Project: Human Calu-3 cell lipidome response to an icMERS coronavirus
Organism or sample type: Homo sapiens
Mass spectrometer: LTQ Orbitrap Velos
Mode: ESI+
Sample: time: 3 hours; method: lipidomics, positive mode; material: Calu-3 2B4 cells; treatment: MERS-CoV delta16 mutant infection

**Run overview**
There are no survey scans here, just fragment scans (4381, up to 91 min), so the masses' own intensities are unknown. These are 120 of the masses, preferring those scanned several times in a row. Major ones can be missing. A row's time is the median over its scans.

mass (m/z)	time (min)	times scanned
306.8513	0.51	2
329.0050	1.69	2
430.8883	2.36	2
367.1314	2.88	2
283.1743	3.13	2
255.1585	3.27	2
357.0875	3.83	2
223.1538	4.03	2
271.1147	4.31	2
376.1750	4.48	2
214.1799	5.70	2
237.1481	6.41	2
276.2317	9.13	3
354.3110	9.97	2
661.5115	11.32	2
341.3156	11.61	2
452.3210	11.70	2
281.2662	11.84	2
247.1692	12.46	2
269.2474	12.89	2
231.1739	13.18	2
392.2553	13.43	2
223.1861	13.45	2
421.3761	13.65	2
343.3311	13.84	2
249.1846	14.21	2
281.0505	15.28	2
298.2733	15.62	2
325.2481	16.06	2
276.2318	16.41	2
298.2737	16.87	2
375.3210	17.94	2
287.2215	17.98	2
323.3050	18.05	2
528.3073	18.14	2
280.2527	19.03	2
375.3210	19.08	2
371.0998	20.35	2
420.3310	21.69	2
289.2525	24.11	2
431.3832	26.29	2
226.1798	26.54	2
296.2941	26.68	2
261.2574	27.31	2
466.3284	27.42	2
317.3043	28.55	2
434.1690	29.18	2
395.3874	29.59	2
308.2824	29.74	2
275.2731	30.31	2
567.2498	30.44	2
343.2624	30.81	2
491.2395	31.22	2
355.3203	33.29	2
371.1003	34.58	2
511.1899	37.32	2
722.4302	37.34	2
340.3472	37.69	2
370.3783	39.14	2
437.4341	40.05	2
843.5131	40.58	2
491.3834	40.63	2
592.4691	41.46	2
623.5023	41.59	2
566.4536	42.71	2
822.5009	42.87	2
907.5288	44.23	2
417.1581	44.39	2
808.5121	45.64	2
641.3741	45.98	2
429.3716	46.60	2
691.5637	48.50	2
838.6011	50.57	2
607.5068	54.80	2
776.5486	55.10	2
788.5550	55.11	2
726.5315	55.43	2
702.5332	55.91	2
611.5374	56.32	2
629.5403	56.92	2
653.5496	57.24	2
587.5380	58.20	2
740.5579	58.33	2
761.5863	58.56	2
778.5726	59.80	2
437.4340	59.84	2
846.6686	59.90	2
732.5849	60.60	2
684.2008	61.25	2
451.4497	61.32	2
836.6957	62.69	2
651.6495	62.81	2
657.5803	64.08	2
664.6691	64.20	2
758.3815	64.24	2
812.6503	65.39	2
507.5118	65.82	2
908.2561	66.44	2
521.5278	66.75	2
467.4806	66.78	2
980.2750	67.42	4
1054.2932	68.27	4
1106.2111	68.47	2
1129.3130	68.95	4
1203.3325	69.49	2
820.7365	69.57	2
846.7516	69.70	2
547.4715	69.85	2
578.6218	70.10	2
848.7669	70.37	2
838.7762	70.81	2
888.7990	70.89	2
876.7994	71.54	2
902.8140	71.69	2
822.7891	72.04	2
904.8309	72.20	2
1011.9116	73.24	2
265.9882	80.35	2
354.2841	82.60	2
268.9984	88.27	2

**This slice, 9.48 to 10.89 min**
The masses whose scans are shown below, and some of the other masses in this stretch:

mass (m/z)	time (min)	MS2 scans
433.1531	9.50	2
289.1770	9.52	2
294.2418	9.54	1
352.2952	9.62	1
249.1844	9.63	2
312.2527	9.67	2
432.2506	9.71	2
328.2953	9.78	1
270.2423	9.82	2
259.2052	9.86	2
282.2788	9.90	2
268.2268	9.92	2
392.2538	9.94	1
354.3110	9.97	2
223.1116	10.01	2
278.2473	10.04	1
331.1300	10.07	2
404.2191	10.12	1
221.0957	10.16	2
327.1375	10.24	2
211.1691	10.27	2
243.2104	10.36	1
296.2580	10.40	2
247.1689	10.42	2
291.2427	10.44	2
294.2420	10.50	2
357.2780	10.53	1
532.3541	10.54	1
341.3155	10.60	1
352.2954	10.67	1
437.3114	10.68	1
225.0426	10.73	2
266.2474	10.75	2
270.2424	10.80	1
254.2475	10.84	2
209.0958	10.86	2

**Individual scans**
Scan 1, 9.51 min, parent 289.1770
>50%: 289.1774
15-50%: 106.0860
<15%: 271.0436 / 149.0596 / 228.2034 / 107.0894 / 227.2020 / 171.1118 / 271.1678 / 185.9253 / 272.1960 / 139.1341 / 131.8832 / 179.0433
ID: Ion formula probably C16H26NaO3+. Another ion of the same compound would help confirm this.

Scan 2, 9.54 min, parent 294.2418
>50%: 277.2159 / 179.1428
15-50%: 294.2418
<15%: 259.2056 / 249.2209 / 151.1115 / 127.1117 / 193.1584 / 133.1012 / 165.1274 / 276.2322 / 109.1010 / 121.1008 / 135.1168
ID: Ion formula probably C18H32NO2+. Estimated probability 0.80.
Peaks: m/z 109.1010 C8H13+ (loss of C10H19NO2); m/z 121.1008 C9H13+ (loss of C9H19NO2); m/z 127.1117 C8H15O+ (loss of C10H17NO); m/z 133.1012 C10H13+ (loss of C8H19NO2); m/z 135.1168 C10H15+ (loss of C8H17NO2); m/z 151.1115 C10H15O+ (loss of C8H17NO); m/z 165.1274 C11H17O+ (loss of C7H15NO); m/z 179.1428 C12H19O+ (loss of C6H13NO); m/z 193.1584 C13H21O+ (loss of C5H11NO); m/z 249.2209 C17H29O+ (loss of CH3NO); m/z 259.2056 C18H27O+ (loss of H2O + NH3); m/z 276.2322 C18H30NO+ (loss of H2O); m/z 277.2159 C18H29O2+ (loss of NH3); m/z 294.2418 C18H32NO2+ (precursor)

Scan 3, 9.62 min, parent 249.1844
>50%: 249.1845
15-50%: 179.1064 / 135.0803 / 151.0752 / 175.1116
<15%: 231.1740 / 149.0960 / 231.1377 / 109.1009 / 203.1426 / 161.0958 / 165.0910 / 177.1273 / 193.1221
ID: Ion C16H25O2+, likely [M+H]+ of C16H24O2; structure open. Estimated probability 0.97.
Peaks: m/z 109.1009 C8H13+ (loss of C8H12O2); m/z 135.0803 C9H11O+ (loss of C7H14O); m/z 149.0960 C10H13O+ (loss of C6H12O); m/z 151.0752 C9H11O2+ (loss of C7H14); m/z 161.0958 C11H13O+ (loss of C5H12O); m/z 165.0910 C10H13O2+ (loss of C6H12); m/z 175.1116 C12H15O+ (loss of C4H10O); m/z 177.1273 C12H17O+ (loss of C4H8O); m/z 179.1064 C11H15O2+ (loss of C5H10); m/z 193.1221 C12H17O2+ (loss of C4H8); m/z 203.1426 C14H19O+ (loss of C2H6O); m/z 231.1740 C16H23O+ (loss of H2O); m/z 249.1845 C16H25O2+ (precursor)

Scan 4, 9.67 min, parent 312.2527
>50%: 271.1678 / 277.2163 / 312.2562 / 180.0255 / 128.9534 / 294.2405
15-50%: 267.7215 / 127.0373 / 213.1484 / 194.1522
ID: The ion is C18H34NO3+. A better scan would help confirm this.

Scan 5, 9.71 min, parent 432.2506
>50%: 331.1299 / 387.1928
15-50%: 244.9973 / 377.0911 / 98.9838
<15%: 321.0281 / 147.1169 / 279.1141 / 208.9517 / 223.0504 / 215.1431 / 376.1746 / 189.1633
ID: Precursor loses C2H7N to 387.1928. By mass alone: 147.1169 C11H15+.

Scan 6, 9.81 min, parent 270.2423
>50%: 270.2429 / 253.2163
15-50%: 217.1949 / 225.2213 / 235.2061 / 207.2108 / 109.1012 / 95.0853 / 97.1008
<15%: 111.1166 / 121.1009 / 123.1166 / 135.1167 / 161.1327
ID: The ion is C16H32NO2+. Estimated probability 0.99.
Peaks: m/z 95.0853 C7H11+ (loss of C9H21NO2); m/z 97.1008 C7H13+ (loss of C9H19NO2); m/z 109.1012 C8H13+ (loss of C8H19NO2); m/z 111.1166 C8H15+ (loss of C8H17NO2); m/z 121.1009 C9H13+; m/z 123.1166 C9H15+ (loss of C7H17NO2); m/z 135.1167 C10H15+; m/z 207.2108 C15H27+ (loss of CH5NO2); m/z 217.1949 C16H25+ (loss of 2 H2O + NH3); m/z 225.2213 C15H29O+ (loss of CH3NO); m/z 235.2061 C16H27O+ (loss of H2O + NH3); m/z 253.2163 C16H29O2+ (loss of NH3); m/z 270.2429 C16H32NO2+ (precursor)

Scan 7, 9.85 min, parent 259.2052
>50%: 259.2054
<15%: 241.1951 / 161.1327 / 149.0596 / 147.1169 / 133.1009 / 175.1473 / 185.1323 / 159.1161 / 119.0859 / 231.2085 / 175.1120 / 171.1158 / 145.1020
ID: The ion is C18H27O+. Estimated probability 1.00.
Peaks: m/z 119.0859 C9H11+ (loss of C9H16O); m/z 133.1009 C10H13+ (loss of C8H14O); m/z 145.1020 C11H13+ (loss of C7H14O); m/z 147.1169 C11H15+ (loss of C7H12O); m/z 159.1161 C12H15+ (loss of C6H12O); m/z 161.1327 C12H17+ (loss of C6H10O); m/z 171.1158 C13H15+ (loss of C5H12O); m/z 175.1120 C12H15O+ (loss of C6H12); m/z 175.1473 C13H19+ (loss of C5H8O); m/z 185.1323 C14H17+ (loss of C4H10O); m/z 241.1951 C18H25+ (loss of H2O); m/z 259.2054 C18H27O+ (precursor)

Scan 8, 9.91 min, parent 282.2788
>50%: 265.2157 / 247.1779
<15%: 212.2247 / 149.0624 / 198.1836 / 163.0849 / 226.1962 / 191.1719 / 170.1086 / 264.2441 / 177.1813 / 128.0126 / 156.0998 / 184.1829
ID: Ion formula probably C18H36NO+. Some main peaks are unassigned, so the spectrum may be mixed.

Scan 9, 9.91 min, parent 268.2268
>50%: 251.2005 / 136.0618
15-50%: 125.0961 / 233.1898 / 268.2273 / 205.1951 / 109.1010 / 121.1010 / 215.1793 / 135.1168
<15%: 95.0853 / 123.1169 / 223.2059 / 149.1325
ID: The ion is C16H30NO2+. Estimated probability 0.99.
Peaks: m/z 95.0853 C7H11+ (loss of C9H19NO2); m/z 109.1010 C8H13+ (loss of C8H17NO2); m/z 121.1010 C9H13+ (loss of C7H17NO2); m/z 123.1169 C9H15+ (loss of C7H15NO2); m/z 125.0961 C8H13O+ (loss of C8H17NO); m/z 135.1168 C10H15+ (loss of C6H15NO2); m/z 149.1325 C11H17+ (loss of C5H13NO2); m/z 205.1951 C15H25+ (loss of CH5NO2); m/z 215.1793 C16H23+ (loss of 2 H2O + NH3); m/z 223.2059 C15H27O+ (loss of CH3NO); m/z 233.1898 C16H25O+ (loss of H2O + NH3); m/z 251.2005 C16H27O2+ (loss of NH3); m/z 268.2273 C16H30NO2+ (precursor)

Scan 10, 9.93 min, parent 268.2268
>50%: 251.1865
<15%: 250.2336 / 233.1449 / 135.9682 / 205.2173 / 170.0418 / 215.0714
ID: Ion formula probably C16H30NO2+.

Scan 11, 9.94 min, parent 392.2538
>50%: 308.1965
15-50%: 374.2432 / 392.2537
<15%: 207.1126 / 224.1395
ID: Ion C21H34N3O4+, likely [M+H]+ of C21H33N3O4; structure open. Estimated probability 0.99.
Peaks: m/z 207.1126 C11H15N2O2+ (loss of C10H19NO2); m/z 308.1965 C16H26N3O3+ (loss of C5H8O); m/z 374.2432 C21H32N3O3+ (loss of H2O); m/z 392.2537 C21H34N3O4+ (precursor)
Structure candidates for C21H33N3O4 [M+H]+, most likely first: CC(C)(C)C(=O)Nc1cc(NC(=O)C(C)(C)C)c(O)c(NC(=O)C(C)(C)C)c1 (in silico): 0.04; CC(C)CC(=O)Nc1cc(NC(=O)CC(C)C)c(O)c(NC(=O)CC(C)C)c1 (in silico): 0.04; CCCCC(=O)Nc1cc(NC(=O)CCCC)c(O)c(NC(=O)CCCC)c1 (in silico): 0.03; none of these: 0.89

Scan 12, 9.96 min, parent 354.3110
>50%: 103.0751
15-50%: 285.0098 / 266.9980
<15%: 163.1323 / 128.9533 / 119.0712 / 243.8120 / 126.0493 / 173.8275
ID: Reads as siloxane background ion. A better scan would help confirm this. Estimated probability 0.93.

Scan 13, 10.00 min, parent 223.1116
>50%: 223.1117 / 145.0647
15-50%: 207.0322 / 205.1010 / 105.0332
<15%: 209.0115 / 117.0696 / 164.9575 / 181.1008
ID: Ion C16H15O+, likely [M+H]+ of C16H14O; structure open. Estimated probability 0.89.
Peaks: m/z 105.0332 C7H5O+ (loss of C9H10); m/z 117.0696 C9H9+ (loss of C7H6O); m/z 145.0647 C10H9O+ (loss of C6H6); m/z 205.1010 C16H13+ (loss of H2O); m/z 223.1117 C16H15O+ (precursor)
Structure candidates for C16H14O [M+H]+, most likely first: Dypnone, CC(=CC(=O)c1ccccc1)c1ccccc1: 0.27; 2-methyl-1,3-diphenylprop-2-en-1-one, CC(=Cc1ccccc1)C(=O)c1ccccc1: 0.04; none of these: 0.69

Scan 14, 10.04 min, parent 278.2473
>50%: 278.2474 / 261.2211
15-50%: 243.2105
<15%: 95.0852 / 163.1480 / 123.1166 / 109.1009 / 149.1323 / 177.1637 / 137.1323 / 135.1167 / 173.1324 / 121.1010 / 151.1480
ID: The ion is C18H32NO+. Estimated probability 0.99.
Peaks: m/z 95.0852 C7H11+ (loss of C11H21NO); m/z 109.1009 C8H13+ (loss of C10H19NO); m/z 121.1010 C9H13+ (loss of C9H19NO); m/z 123.1166 C9H15+ (loss of C9H17NO); m/z 135.1167 C10H15+ (loss of C8H17NO); m/z 137.1323 C10H17+ (loss of C8H15NO); m/z 149.1323 C11H17+ (loss of C7H15NO); m/z 151.1480 C11H19+ (loss of C7H13NO); m/z 163.1480 C12H19+ (loss of C6H13NO); m/z 177.1637 C13H21+ (loss of C5H11NO); m/z 243.2105 C18H27+ (loss of H2O + NH3); m/z 261.2211 C18H29O+ (loss of NH3); m/z 278.2474 C18H32NO+ (precursor)

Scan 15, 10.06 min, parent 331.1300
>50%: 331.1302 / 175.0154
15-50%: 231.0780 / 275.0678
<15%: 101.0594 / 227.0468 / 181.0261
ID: Ion formula probably C15H24O6P+. Estimated probability 0.50.
Peaks: m/z 101.0594 C5H9O2+; m/z 175.0154 C6H8O4P+ (loss of C9H16O2); m/z 227.0468 C10H12O4P+ (loss of C5H12O2); m/z 231.0780 C10H16O4P+ (loss of C5H8O2); m/z 275.0678 C11H16O6P+ (loss of C4H8); m/z 331.1302 C15H24O6P+ (precursor)
Structure candidates for C15H23O6P [M+H]+, most likely first: CCCCOP(=O)(OCC1(CO)COC1)Oc1ccccc1 (in silico): 0.15; none of these: 0.85

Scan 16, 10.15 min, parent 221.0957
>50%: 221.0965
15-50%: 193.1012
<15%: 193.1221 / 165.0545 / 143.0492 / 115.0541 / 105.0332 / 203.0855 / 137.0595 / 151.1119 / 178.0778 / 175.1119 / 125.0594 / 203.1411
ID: Ion C16H13O+, likely [M+H]+ of C16H12O; structure open. Estimated probability 0.86.
Peaks: m/z 105.0332 C7H5O+ (loss of C9H8); m/z 115.0541 C9H7+ (loss of C7H6O); m/z 143.0492 C10H7O+ (loss of C6H6); m/z 193.1012 C15H13+ (loss of CO); m/z 203.0855 C16H11+ (loss of H2O); m/z 221.0965 C16H13O+ (precursor)
Structure candidates for C16H12O [M+H]+, most likely first: 2,5-diphenylfuran, c1ccc(-c2ccc(-c3ccccc3)o2)cc1: 0.46; none of these: 0.54

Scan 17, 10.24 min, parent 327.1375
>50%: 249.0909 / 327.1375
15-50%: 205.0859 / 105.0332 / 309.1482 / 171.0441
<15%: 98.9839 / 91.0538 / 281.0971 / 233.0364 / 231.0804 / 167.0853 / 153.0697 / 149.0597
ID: Ranked ion formulas (unconfirmed): C20H20FO3+ 0.11. Precursor loses C6H6 to 249.0909.

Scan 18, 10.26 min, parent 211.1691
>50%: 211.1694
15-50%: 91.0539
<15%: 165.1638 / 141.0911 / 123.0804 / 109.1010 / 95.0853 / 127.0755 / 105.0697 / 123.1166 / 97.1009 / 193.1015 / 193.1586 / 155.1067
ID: Ion C13H23O2+, likely [M+H]+ of C13H22O2; structure open. Estimated probability 0.97.
Peaks: m/z 91.0539 C7H7+; m/z 95.0853 C7H11+ (loss of C6H12O2); m/z 97.1009 C7H13+ (loss of C6H10O2); m/z 105.0697 C8H9+; m/z 109.1010 C8H13+ (loss of C5H10O2); m/z 123.0804 C8H11O+ (loss of C5H12O); m/z 123.1166 C9H15+ (loss of C4H8O2); m/z 127.0755 C7H11O2+ (loss of C6H12); m/z 141.0911 C8H13O2+ (loss of C5H10); m/z 155.1067 C9H15O2+ (loss of C4H8); m/z 165.1638 C12H21+ (loss of CH2O2); m/z 193.1586 C13H21O+ (loss of H2O); m/z 211.1694 C13H23O2+ (precursor)
Structure candidates for C13H22O2 [M+H]+, most likely first: 2-heptyl-3,4-dimethyl-2H-furan-5-one, CCCCCCCC1OC(=O)C(C)=C1C: 0.18; 5-methyl-3-(5-methylheptyl)furan-2(5H)-one, CCC(C)CCCCC1=CC(C)OC1=O: 0.07; none of these: 0.75

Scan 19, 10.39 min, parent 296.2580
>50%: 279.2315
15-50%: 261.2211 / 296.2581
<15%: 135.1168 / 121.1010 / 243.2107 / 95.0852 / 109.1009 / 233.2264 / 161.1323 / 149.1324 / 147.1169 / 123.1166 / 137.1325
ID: The ion is C18H34NO2+. Estimated probability 1.00.
Peaks: m/z 95.0852 C7H11+; m/z 109.1009 C8H13+ (loss of C10H21NO2); m/z 121.1010 C9H13+ (loss of C9H21NO2); m/z 123.1166 C9H15+ (loss of C9H19NO2); m/z 135.1168 C10H15+ (loss of C8H19NO2); m/z 147.1169 C11H15+; m/z 149.1324 C11H17+ (loss of C7H17NO2); m/z 161.1323 C12H17+; m/z 233.2264 C17H29+ (loss of CH5NO2); m/z 243.2107 C18H27+ (loss of 2 H2O + NH3); m/z 261.2211 C18H29O+ (loss of H2O + NH3); m/z 279.2315 C18H31O2+ (loss of NH3); m/z 296.2581 C18H34NO2+ (precursor)

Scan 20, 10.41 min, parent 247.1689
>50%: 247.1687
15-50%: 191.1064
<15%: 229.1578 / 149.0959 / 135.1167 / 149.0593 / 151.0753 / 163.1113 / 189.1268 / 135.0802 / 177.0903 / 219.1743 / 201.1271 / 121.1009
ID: The ion is C16H23O2+. Estimated probability 0.99.
Peaks: m/z 121.1009 C9H13+ (loss of C7H10O2); m/z 135.0802 C9H11O+ (loss of C7H12O); m/z 135.1167 C10H15+ (loss of C6H8O2); m/z 149.0593 C9H9O2+ (loss of C7H14); m/z 149.0959 C10H13O+ (loss of C6H10O); m/z 151.0753 C9H11O2+ (loss of C7H12); m/z 163.1113 C11H15O+ (loss of C5H8O); m/z 177.0903 C11H13O2+ (loss of C5H10); m/z 189.1268 C13H17O+ (loss of C3H6O); m/z 191.1064 C12H15O2+ (loss of C4H8); m/z 201.1271 C14H17O+ (loss of C2H6O); m/z 219.1743 C15H23O+ (loss of CO); m/z 229.1578 C16H21O+ (loss of H2O); m/z 247.1687 C16H23O2+ (precursor)
Structure candidates, most likely first: CC1=CC2C3=C(CCCC3=O)OC(C)(C)C2CC1 as [M+H]+: 0.06; CC(C)=CCCC1(C)C=CC2=C(CCCC2=O)O1 as [M+H]+: 0.04; dinor-OPDA, CCC=CCC1C(=O)C=CC1CCCCCC(=O)O as [M+H-H2O]+: 0.03; none of these: 0.87

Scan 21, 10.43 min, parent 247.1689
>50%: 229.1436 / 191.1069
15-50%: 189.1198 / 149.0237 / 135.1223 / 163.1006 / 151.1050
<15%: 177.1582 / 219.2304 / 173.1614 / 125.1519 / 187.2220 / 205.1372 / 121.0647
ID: The ion is C16H23O2+. A better scan would help confirm this. Some main peaks are unassigned, so the spectrum may be mixed.

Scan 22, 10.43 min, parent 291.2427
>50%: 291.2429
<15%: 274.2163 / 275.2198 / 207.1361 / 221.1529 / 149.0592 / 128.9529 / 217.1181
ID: Ion C18H31N2O+, likely [M+H]+ of C18H30N2O; structure open. A better scan would help confirm this. Estimated probability 0.76.
Peaks: m/z 274.2163 C18H28NO+ (loss of NH3); m/z 291.2429 C18H31N2O+ (precursor)

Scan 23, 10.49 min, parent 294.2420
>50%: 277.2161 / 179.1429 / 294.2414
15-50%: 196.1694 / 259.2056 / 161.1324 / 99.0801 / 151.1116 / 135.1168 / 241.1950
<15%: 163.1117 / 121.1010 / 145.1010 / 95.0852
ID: The ion is C18H32NO2+. Estimated probability 0.99.
Peaks: m/z 95.0852 C7H11+ (loss of C11H21NO2); m/z 99.0801 C6H11O+ (loss of C12H21NO); m/z 121.1010 C9H13+ (loss of C9H19NO2); m/z 135.1168 C10H15+ (loss of C8H17NO2); m/z 145.1010 C11H13+; m/z 151.1116 C10H15O+ (loss of C8H17NO); m/z 161.1324 C12H17+ (loss of C6H15NO2); m/z 163.1117 C11H15O+ (loss of C7H17NO); m/z 179.1429 C12H19O+ (loss of C6H13NO); m/z 196.1694 C12H22NO+ (loss of C6H10O); m/z 241.1950 C18H25+ (loss of 2 H2O + NH3); m/z 259.2056 C18H27O+ (loss of H2O + NH3); m/z 277.2161 C18H29O2+ (loss of NH3); m/z 294.2414 C18H32NO2+ (precursor)

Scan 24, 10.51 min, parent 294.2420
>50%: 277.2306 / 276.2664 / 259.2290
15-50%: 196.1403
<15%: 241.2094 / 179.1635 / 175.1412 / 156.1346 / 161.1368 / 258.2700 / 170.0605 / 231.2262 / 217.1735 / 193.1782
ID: The ion is C18H32NO2+. A better scan would help confirm this. Some main peaks are unassigned, so the spectrum may be mixed.

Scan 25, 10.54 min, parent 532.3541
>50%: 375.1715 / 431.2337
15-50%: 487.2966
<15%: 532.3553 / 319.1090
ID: Formula only (level 4): C31H50NO4P, [M+H]+.
Peaks: m/z 375.1715 C21H28O4P+ (loss of C10H23N); m/z 431.2337 C25H36O4P+ (loss of C6H15N); m/z 487.2966 C29H44O4P+ (loss of C2H7N); m/z 532.3553 C31H51NO4P+ (precursor)

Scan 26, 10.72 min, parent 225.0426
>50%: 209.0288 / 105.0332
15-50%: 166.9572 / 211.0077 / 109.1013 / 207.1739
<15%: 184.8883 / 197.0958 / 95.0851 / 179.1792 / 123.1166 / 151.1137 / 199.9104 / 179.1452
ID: Unassigned.

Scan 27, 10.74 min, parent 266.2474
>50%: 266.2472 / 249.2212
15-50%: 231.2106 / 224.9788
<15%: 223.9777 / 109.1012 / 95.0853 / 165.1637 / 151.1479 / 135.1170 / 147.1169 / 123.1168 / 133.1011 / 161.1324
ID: The ion is C17H32NO+. Estimated probability 0.96.
Peaks: m/z 95.0853 C7H11+ (loss of C10H21NO); m/z 109.1012 C8H13+ (loss of C9H19NO); m/z 123.1168 C9H15+ (loss of C8H17NO); m/z 133.1011 C10H13+; m/z 135.1170 C10H15+ (loss of C7H17NO); m/z 151.1479 C11H19+ (loss of C6H13NO); m/z 165.1637 C12H21+ (loss of C5H11NO); m/z 231.2106 C17H27+ (loss of H2O + NH3); m/z 249.2212 C17H29O+ (loss of NH3); m/z 266.2472 C17H32NO+ (precursor)

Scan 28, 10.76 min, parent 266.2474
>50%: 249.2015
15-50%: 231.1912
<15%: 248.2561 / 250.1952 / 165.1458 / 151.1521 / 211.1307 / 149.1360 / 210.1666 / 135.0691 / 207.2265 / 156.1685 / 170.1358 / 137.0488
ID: The ion is C17H32NO+. A better scan would help confirm this. Some main peaks are unassigned, so the spectrum may be mixed.

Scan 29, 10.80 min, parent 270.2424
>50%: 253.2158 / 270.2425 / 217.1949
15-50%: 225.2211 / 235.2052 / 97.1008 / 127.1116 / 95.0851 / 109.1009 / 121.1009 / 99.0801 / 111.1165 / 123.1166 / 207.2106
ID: The ion is C16H32NO2+. Estimated probability 0.99.
Peaks: m/z 95.0851 C7H11+ (loss of C9H21NO2); m/z 97.1008 C7H13+ (loss of C9H19NO2); m/z 99.0801 C6H11O+ (loss of C10H21NO); m/z 109.1009 C8H13+ (loss of C8H19NO2); m/z 111.1165 C8H15+ (loss of C8H17NO2); m/z 121.1009 C9H13+; m/z 123.1166 C9H15+ (loss of C7H17NO2); m/z 127.1116 C8H15O+ (loss of C8H17NO); m/z 207.2106 C15H27+ (loss of CH5NO2); m/z 217.1949 C16H25+ (loss of 2 H2O + NH3); m/z 225.2211 C15H29O+ (loss of CH3NO); m/z 235.2052 C16H27O+ (loss of H2O + NH3); m/z 253.2158 C16H29O2+ (loss of NH3); m/z 270.2425 C16H32NO2+ (precursor)

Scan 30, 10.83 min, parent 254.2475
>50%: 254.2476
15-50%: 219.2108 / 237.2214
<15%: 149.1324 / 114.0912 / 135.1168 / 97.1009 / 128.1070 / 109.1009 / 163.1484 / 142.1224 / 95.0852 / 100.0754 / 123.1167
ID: Ion C16H32NO+, likely [M+H]+ of C16H31NO; structure open. Estimated probability 0.91.
Peaks: m/z 95.0852 C7H11+ (loss of C9H21NO); m/z 97.1009 C7H13+ (loss of C9H19NO); m/z 100.0754 C5H10NO+ (loss of C11H22); m/z 109.1009 C8H13+ (loss of C8H19NO); m/z 114.0912 C6H12NO+ (loss of C10H20); m/z 123.1167 C9H15+ (loss of C7H17NO); m/z 128.1070 C7H14NO+ (loss of C9H18); m/z 135.1168 C10H15+; m/z 142.1224 C8H16NO+ (loss of C8H16); m/z 219.2108 C16H27+ (loss of H2O + NH3); m/z 237.2214 C16H29O+ (loss of NH3); m/z 254.2476 C16H32NO+ (precursor)

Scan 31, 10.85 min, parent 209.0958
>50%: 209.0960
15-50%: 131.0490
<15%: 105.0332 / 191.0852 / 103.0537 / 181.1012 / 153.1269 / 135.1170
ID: Level 2: Chalcone | C15H12O | [M+H]+ | O=C(C=Cc1ccccc1)c1ccccc1.
Peaks: m/z 103.0537 C8H7+ (piece *C=Cc1ccccc1); m/z 105.0332 C7H5O+ benzoyl; m/z 131.0490 C9H7O+ (loss of C6H6); m/z 181.1012 C14H13+ (loss of CO); m/z 191.0852 C15H11+ (loss of H2O); m/z 209.0960 C15H13O+ (precursor)

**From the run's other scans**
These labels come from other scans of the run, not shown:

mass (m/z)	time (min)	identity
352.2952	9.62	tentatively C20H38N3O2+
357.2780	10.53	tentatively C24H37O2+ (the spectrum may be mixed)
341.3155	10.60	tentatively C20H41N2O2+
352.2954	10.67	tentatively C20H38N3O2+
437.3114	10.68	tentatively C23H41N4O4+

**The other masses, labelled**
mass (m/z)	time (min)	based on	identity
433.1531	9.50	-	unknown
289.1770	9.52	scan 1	tentatively C16H26NaO3+
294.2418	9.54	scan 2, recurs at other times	tentatively C18H32NO2+ (perhaps background, or a peak's tail)
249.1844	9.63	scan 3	probably C16H24O2 [M+H]+
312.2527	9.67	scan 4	probably C18H34NO3+
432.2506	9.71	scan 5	unknown
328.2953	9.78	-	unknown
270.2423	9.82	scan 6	C16H32NO2+
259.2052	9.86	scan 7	C18H27O+
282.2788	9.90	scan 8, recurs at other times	tentatively C18H36NO+ (the spectrum may be mixed) (perhaps background, or a peak's tail)
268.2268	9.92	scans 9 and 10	C16H30NO2+
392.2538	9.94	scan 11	probably C21H33N3O4 [M+H]+
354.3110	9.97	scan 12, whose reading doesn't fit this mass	unknown
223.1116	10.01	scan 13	probably C16H14O [M+H]+
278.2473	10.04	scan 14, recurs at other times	C18H32NO+ (perhaps background, or a peak's tail)
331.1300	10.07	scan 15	tentatively C15H24O6P+
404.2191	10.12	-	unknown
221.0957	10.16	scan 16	probably C16H12O [M+H]+
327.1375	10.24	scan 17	unknown
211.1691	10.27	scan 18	probably C13H22O2 [M+H]+
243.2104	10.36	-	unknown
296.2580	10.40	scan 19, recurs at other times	C18H34NO2+ (perhaps background, or a peak's tail)
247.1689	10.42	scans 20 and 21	C16H23O2+
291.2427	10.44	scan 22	probably C18H30N2O [M+H]+
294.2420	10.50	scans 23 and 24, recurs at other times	C18H32NO2+ (perhaps background, or a peak's tail)
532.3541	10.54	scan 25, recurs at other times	probably C31H50NO4P [M+H]+ (perhaps background, or a peak's tail)
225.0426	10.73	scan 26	unknown
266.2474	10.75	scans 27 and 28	C17H32NO+
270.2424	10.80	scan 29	C16H32NO2+
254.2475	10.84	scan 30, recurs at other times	probably C16H31NO [M+H]+ (perhaps background, or a peak's tail)
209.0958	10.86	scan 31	putatively Chalcone, C15H12O [M+H]+